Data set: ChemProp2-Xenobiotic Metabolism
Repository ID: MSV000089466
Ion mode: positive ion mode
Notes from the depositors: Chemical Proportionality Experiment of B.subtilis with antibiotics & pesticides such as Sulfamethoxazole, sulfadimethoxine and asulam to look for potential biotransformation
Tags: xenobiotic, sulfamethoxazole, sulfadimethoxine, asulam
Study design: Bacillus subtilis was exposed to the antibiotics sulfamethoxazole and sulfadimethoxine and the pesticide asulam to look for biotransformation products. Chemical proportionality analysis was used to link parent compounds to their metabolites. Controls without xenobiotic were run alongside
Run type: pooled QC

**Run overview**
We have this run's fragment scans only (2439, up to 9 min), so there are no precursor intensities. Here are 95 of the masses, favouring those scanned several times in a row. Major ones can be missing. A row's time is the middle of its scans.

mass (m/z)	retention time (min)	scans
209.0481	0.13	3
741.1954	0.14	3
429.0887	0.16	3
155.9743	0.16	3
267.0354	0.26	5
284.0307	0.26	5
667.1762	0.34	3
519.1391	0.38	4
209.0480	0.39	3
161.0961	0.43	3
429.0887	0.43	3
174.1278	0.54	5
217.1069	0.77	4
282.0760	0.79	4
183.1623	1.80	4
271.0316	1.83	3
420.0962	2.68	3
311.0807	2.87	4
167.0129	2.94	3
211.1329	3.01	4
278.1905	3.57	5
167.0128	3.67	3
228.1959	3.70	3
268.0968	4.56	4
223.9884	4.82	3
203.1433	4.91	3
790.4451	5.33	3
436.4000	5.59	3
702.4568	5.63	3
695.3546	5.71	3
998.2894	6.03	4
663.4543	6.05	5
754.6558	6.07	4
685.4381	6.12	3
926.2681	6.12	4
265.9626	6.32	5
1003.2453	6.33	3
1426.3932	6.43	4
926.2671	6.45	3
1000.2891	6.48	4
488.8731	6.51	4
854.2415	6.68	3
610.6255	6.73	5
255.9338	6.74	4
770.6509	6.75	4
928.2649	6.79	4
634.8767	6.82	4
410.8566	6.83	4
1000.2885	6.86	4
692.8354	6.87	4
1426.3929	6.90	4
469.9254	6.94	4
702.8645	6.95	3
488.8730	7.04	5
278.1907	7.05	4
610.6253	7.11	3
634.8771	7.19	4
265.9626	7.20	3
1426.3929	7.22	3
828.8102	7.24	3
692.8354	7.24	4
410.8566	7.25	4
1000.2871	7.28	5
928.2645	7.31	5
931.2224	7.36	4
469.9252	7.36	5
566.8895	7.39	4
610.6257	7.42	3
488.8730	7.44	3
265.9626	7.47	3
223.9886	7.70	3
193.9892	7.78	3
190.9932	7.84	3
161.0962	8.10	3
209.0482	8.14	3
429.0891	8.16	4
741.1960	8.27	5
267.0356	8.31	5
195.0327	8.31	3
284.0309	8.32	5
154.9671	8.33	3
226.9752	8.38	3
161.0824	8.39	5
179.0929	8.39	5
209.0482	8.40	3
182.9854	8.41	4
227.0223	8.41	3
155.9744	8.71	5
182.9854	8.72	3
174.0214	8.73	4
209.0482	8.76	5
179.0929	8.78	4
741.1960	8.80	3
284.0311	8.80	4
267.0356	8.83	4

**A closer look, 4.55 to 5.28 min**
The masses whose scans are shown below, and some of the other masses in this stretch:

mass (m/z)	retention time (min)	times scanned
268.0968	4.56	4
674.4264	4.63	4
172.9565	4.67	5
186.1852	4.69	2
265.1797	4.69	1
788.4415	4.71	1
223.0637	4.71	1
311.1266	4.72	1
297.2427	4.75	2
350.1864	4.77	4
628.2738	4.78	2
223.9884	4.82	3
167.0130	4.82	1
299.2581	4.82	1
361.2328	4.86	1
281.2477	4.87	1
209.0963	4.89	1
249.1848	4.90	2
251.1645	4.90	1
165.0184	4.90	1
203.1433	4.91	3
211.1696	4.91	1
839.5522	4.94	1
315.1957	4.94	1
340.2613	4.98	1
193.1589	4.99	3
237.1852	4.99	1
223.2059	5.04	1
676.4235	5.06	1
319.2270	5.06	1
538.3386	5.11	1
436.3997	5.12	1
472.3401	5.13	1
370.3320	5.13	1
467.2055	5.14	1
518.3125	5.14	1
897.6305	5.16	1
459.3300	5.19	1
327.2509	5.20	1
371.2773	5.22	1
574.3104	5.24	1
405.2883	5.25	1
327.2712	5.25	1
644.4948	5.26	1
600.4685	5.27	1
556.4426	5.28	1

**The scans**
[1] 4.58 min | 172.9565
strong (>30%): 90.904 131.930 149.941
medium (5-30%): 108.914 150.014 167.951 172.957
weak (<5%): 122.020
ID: Likely inorganic or metal-containing ion.

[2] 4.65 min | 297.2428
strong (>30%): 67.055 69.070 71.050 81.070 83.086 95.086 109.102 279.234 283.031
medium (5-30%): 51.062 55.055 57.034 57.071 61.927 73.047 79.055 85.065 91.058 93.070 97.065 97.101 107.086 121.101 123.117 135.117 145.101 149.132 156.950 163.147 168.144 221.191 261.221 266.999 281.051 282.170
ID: A weak lead: FA 18:1;O2, C18H34O4, [M+H-H2O]+.
Peak assignments:
  55.055 C4H7+
  57.034 C3H5O+
  57.071 C4H9+
  67.055 C5H7+
  69.070 C5H9+
  71.050 C4H7O+
  79.055 C6H7+
  81.070 C6H9+
  83.086 C6H11+
  85.065 C5H9O+
  93.070 C7H9+
  95.086 C7H11+
  97.065 C6H9O+
  97.101 C7H13+
  107.086 C8H11+ (loss of C10H22O3)
  109.102 C8H13+ (loss of C10H20O3)
  121.101 C9H13+ (loss of C9H20O3)
  123.117 C9H15+ (loss of C9H18O3)
  135.117 C10H15+ (loss of C8H18O3)
  145.101 C11H13+
  149.132 C11H17+ (loss of C7H16O3)
  221.191 C15H25O+ (loss of C3H8O2)
  261.221 C18H29O+ (loss of 2 H2O)

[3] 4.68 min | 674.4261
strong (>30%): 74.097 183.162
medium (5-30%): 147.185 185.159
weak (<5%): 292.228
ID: Low-mass fragments fit 74.097 C4H12N+. Candidate ion formulas, none certain: C38H60NO9+, score 0.31.

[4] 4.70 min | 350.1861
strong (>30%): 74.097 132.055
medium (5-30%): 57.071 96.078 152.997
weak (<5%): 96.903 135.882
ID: Low-mass fragments fit 74.097 C4H12N+, 57.071 C4H9+.

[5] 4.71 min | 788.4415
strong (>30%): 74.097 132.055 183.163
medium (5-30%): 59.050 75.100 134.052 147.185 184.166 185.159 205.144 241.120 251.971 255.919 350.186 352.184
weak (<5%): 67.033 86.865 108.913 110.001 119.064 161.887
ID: Low-mass fragments fit 74.097 C4H12N+, 59.050 C3H7O+.

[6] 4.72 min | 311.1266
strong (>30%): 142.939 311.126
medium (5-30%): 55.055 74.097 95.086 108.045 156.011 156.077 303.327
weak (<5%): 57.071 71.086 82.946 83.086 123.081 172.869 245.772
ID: Low-mass fragments fit 156.077 C6H10N3O2+, 108.045 C6H6NO+, 95.086 C7H11+, 74.097 C4H12N+, 55.055 C4H7+.

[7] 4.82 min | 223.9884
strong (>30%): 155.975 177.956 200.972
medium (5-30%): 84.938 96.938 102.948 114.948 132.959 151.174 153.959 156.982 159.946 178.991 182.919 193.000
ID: Likely inorganic or metal-containing ion.

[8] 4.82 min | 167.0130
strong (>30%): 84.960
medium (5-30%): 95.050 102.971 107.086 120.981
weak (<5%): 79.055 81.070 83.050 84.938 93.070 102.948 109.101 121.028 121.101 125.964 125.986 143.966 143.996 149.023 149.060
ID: Likely inorganic or metal-containing ion.

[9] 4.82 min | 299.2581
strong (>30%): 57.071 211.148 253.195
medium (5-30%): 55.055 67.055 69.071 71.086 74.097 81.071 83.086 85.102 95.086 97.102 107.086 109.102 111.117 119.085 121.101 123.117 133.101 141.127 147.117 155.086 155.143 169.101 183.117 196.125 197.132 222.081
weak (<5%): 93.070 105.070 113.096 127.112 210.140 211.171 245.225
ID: Composition C18H35O3+; not identified further.
Peak assignments:
  55.055 C4H7+
  57.071 C4H9+
  67.055 C5H7+
  69.071 C5H9+
  71.086 C5H11+
  81.071 C6H9+
  83.086 C6H11+
  85.102 C6H13+
  93.070 C7H9+
  95.086 C7H11+
  97.102 C7H13+
  105.070 C8H9+
  107.086 C8H11+
  109.102 C8H13+ (loss of C10H22O3)
  111.117 C8H15+ (loss of C10H20O3)
  113.096 C7H13O+ (loss of C11H22O2)
  119.085 C9H11+
  121.101 C9H13+
  123.117 C9H15+ (loss of C9H20O3)
  127.112 C8H15O+ (loss of C10H20O2)
  133.101 C10H13+
  141.127 C9H17O+ (loss of C9H18O2)
  147.117 C11H15+
  155.143 C10H19O+ (loss of C8H16O2)
Possible structures for C18H34O3 [M+H]+ (probability):
  FA 18:1+1O, CCCCCCCCC1OC1CCCCCCCC(=O)O: 11%
  none of these: 89%

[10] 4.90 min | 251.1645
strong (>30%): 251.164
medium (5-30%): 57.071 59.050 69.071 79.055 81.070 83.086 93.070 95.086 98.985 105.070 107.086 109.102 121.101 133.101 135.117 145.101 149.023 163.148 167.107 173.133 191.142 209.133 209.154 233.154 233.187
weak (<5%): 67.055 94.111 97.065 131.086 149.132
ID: Composition C15H23O3+; not identified further.
Peak assignments:
  57.071 C4H9+ (loss of C11H14O3)
  59.050 C3H7O+ (loss of C12H16O2)
  67.055 C5H7+ (loss of C10H16O3)
  69.071 C5H9+ (loss of C10H14O3)
  79.055 C6H7+ (loss of C9H16O3)
  81.070 C6H9+ (loss of C9H14O3)
  83.086 C6H11+ (loss of C9H12O3)
  93.070 C7H9+ (loss of C8H14O3)
  95.086 C7H11+ (loss of C8H12O3)
  97.065 C6H9O+ (loss of C9H14O2)
  105.070 C8H9+ (loss of C7H14O3)
  107.086 C8H11+ (loss of C7H12O3)
  109.102 C8H13+ (loss of C7H10O3)
  121.101 C9H13+ (loss of C6H10O3)
  131.086 C10H11+ (loss of C5H12O3)
  133.101 C10H13+ (loss of C5H10O3)
  135.117 C10H15+ (loss of C5H8O3)
  145.101 C11H13+ (loss of C4H10O3)
  149.132 C11H17+ (loss of C4H6O3)
  163.148 C12H19+ (loss of C3H4O3)
  167.107 C10H15O2+ (loss of C5H8O)
  173.133 C13H17+ (loss of C2H6O3)
  209.154 C13H21O2+ (loss of C2H2O)
  233.154 C15H21O2+ (loss of H2O)
  251.164 C15H23O3+ (precursor)

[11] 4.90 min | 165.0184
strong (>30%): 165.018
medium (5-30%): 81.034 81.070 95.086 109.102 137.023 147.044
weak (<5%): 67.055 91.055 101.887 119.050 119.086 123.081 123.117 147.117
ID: Losses from the precursor: CO to 137.023.

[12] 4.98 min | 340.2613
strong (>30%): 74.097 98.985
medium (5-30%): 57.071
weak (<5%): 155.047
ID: Low-mass fragments fit 74.097 C4H12N+, 57.071 C4H9+. Candidate ion formulas, none certain: C21H35NNaO+, score 0.08.

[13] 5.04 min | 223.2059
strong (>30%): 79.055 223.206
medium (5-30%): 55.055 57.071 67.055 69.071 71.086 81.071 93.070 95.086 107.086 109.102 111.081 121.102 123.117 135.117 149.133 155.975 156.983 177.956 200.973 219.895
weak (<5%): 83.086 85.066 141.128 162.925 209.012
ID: Ion C15H27O+, likely [M+H]+ of C15H26O; structure open.
Peak assignments:
  55.055 C4H7+ (loss of C11H20O)
  57.071 C4H9+ (loss of C11H18O)
  67.055 C5H7+ (loss of C10H20O)
  69.071 C5H9+ (loss of C10H18O)
  71.086 C5H11+ (loss of C10H16O)
  79.055 C6H7+ (loss of C9H20O)
  81.071 C6H9+ (loss of C9H18O)
  83.086 C6H11+ (loss of C9H16O)
  85.066 C5H9O+ (loss of C10H18)
  93.070 C7H9+ (loss of C8H18O)
  95.086 C7H11+ (loss of C8H16O)
  107.086 C8H11+ (loss of C7H16O)
  109.102 C8H13+ (loss of C7H14O)
  111.081 C7H11O+ (loss of C8H16)
  121.102 C9H13+ (loss of C6H14O)
  123.117 C9H15+ (loss of C6H12O)
  135.117 C10H15+ (loss of C5H12O)
  141.128 C9H17O+ (loss of C6H10)
  149.133 C11H17+ (loss of C4H10O)
  223.206 C15H27O+ (precursor)
Possible structures for C15H26O [M+H]+ (probability):
  nerolidol, C=CC(C)(O)CCC=C(C)CCC=C(C)C: 11%
  Bisabolol, CC(C)=CCCC(C)(O)C1CC=C(C)CC1: 9%
  none of these: 80%

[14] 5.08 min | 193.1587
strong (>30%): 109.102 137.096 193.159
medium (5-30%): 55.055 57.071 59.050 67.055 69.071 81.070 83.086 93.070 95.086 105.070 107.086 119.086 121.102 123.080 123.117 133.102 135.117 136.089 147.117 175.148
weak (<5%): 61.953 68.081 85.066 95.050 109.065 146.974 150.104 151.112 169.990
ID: Composition C13H21O+; not identified further.
Peak assignments:
  55.055 C4H7+ (loss of C9H14O)
  57.071 C4H9+ (loss of C9H12O)
  59.050 C3H7O+ (loss of C10H14)
  67.055 C5H7+ (loss of C8H14O)
  69.071 C5H9+ (loss of C8H12O)
  81.070 C6H9+ (loss of C7H12O)
  83.086 C6H11+ (loss of C7H10O)
  93.070 C7H9+ (loss of C6H12O)
  95.086 C7H11+ (loss of C6H10O)
  105.070 C8H9+ (loss of C5H12O)
  107.086 C8H11+ (loss of C5H10O)
  109.065 C7H9O+ (loss of C6H12)
  109.102 C8H13+ (loss of C5H8O)
  119.086 C9H11+ (loss of C4H10O)
  121.102 C9H13+ (loss of C4H8O)
  123.080 C8H11O+ (loss of C5H10)
  123.117 C9H15+ (loss of C4H6O)
  133.102 C10H13+ (loss of C3H8O)
  135.117 C10H15+ (loss of C3H6O)
  137.096 C9H13O+ (loss of C4H8)
  147.117 C11H15+ (loss of C2H6O)
  151.112 C10H15O+ (loss of C3H6)
  175.148 C13H19+ (loss of H2O)
  193.159 C13H21O+ (precursor)

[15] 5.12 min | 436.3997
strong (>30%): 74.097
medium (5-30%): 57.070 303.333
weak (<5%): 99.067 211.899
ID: Low-mass fragments fit 74.097 C4H12N+, 57.070 C4H9+.

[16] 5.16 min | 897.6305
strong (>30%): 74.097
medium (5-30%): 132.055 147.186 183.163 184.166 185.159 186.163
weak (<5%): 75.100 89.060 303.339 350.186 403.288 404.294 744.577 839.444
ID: Low-mass fragments fit 132.055 C7H6N3+, 74.097 C4H12N+.

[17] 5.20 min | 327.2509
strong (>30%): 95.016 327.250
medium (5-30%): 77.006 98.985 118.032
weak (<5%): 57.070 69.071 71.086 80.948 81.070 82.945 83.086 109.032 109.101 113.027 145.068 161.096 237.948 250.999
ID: Low-mass fragments fit 109.101 C8H13+, 81.070 C6H9+, 71.086 C5H11+, 69.071 C5H9+, 57.070 C4H9+.

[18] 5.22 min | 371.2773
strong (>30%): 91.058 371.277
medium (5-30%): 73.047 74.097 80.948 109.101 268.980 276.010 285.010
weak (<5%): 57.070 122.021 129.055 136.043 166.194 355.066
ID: Low-mass fragments fit 129.055 C6H9O3+, 109.101 C8H13+, 74.097 C4H12N+, 57.070 C4H9+.

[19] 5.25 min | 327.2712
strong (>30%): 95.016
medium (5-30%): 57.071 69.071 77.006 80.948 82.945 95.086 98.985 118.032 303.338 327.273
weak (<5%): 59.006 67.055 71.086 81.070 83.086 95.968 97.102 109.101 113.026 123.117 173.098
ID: Low-mass fragments fit 95.086 C7H11+, 69.071 C5H9+, 57.071 C4H9+.

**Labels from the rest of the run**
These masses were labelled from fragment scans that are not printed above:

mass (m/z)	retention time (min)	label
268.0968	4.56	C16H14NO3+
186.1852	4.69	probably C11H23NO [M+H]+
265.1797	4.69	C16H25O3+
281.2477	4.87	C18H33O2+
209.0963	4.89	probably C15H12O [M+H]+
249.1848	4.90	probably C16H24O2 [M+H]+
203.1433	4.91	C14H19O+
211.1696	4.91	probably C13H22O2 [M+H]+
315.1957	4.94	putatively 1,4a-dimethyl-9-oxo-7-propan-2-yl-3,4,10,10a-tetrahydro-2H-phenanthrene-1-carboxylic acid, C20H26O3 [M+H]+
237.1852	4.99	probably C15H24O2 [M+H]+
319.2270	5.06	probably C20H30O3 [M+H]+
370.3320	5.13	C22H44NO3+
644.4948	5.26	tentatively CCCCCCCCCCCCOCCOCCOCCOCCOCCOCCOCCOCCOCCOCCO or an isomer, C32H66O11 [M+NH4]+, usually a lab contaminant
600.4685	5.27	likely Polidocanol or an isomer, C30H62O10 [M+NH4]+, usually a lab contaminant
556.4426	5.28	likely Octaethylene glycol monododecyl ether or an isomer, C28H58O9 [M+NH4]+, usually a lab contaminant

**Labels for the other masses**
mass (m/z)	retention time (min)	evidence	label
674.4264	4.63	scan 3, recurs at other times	unlabelled (perhaps background, or a peak's tail)
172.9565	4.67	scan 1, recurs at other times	probably an inorganic or metal-containing ion (perhaps background, or a peak's tail)
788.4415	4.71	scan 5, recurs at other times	unlabelled (perhaps background, or a peak's tail)
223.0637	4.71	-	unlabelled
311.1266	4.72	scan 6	unlabelled
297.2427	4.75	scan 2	tentatively FA 18:1;O2, C18H34O4 [M+H-H2O]+
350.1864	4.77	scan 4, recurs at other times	unlabelled (perhaps background, or a peak's tail)
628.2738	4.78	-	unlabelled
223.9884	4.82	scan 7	probably an inorganic or metal-containing ion
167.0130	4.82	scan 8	probably an inorganic or metal-containing ion
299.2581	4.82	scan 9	C18H35O3+
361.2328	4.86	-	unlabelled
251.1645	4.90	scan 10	C15H23O3+
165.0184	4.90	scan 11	unlabelled
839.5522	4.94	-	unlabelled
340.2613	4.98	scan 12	unlabelled
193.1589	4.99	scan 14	C13H21O+
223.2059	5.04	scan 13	probably C15H26O [M+H]+
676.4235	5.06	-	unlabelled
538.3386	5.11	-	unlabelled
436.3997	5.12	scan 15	unlabelled
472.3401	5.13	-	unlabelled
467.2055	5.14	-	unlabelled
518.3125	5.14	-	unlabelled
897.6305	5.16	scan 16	unlabelled
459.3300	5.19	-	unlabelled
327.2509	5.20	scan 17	unlabelled
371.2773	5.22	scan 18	unlabelled
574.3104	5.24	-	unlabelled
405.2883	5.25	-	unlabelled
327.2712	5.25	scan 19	unlabelled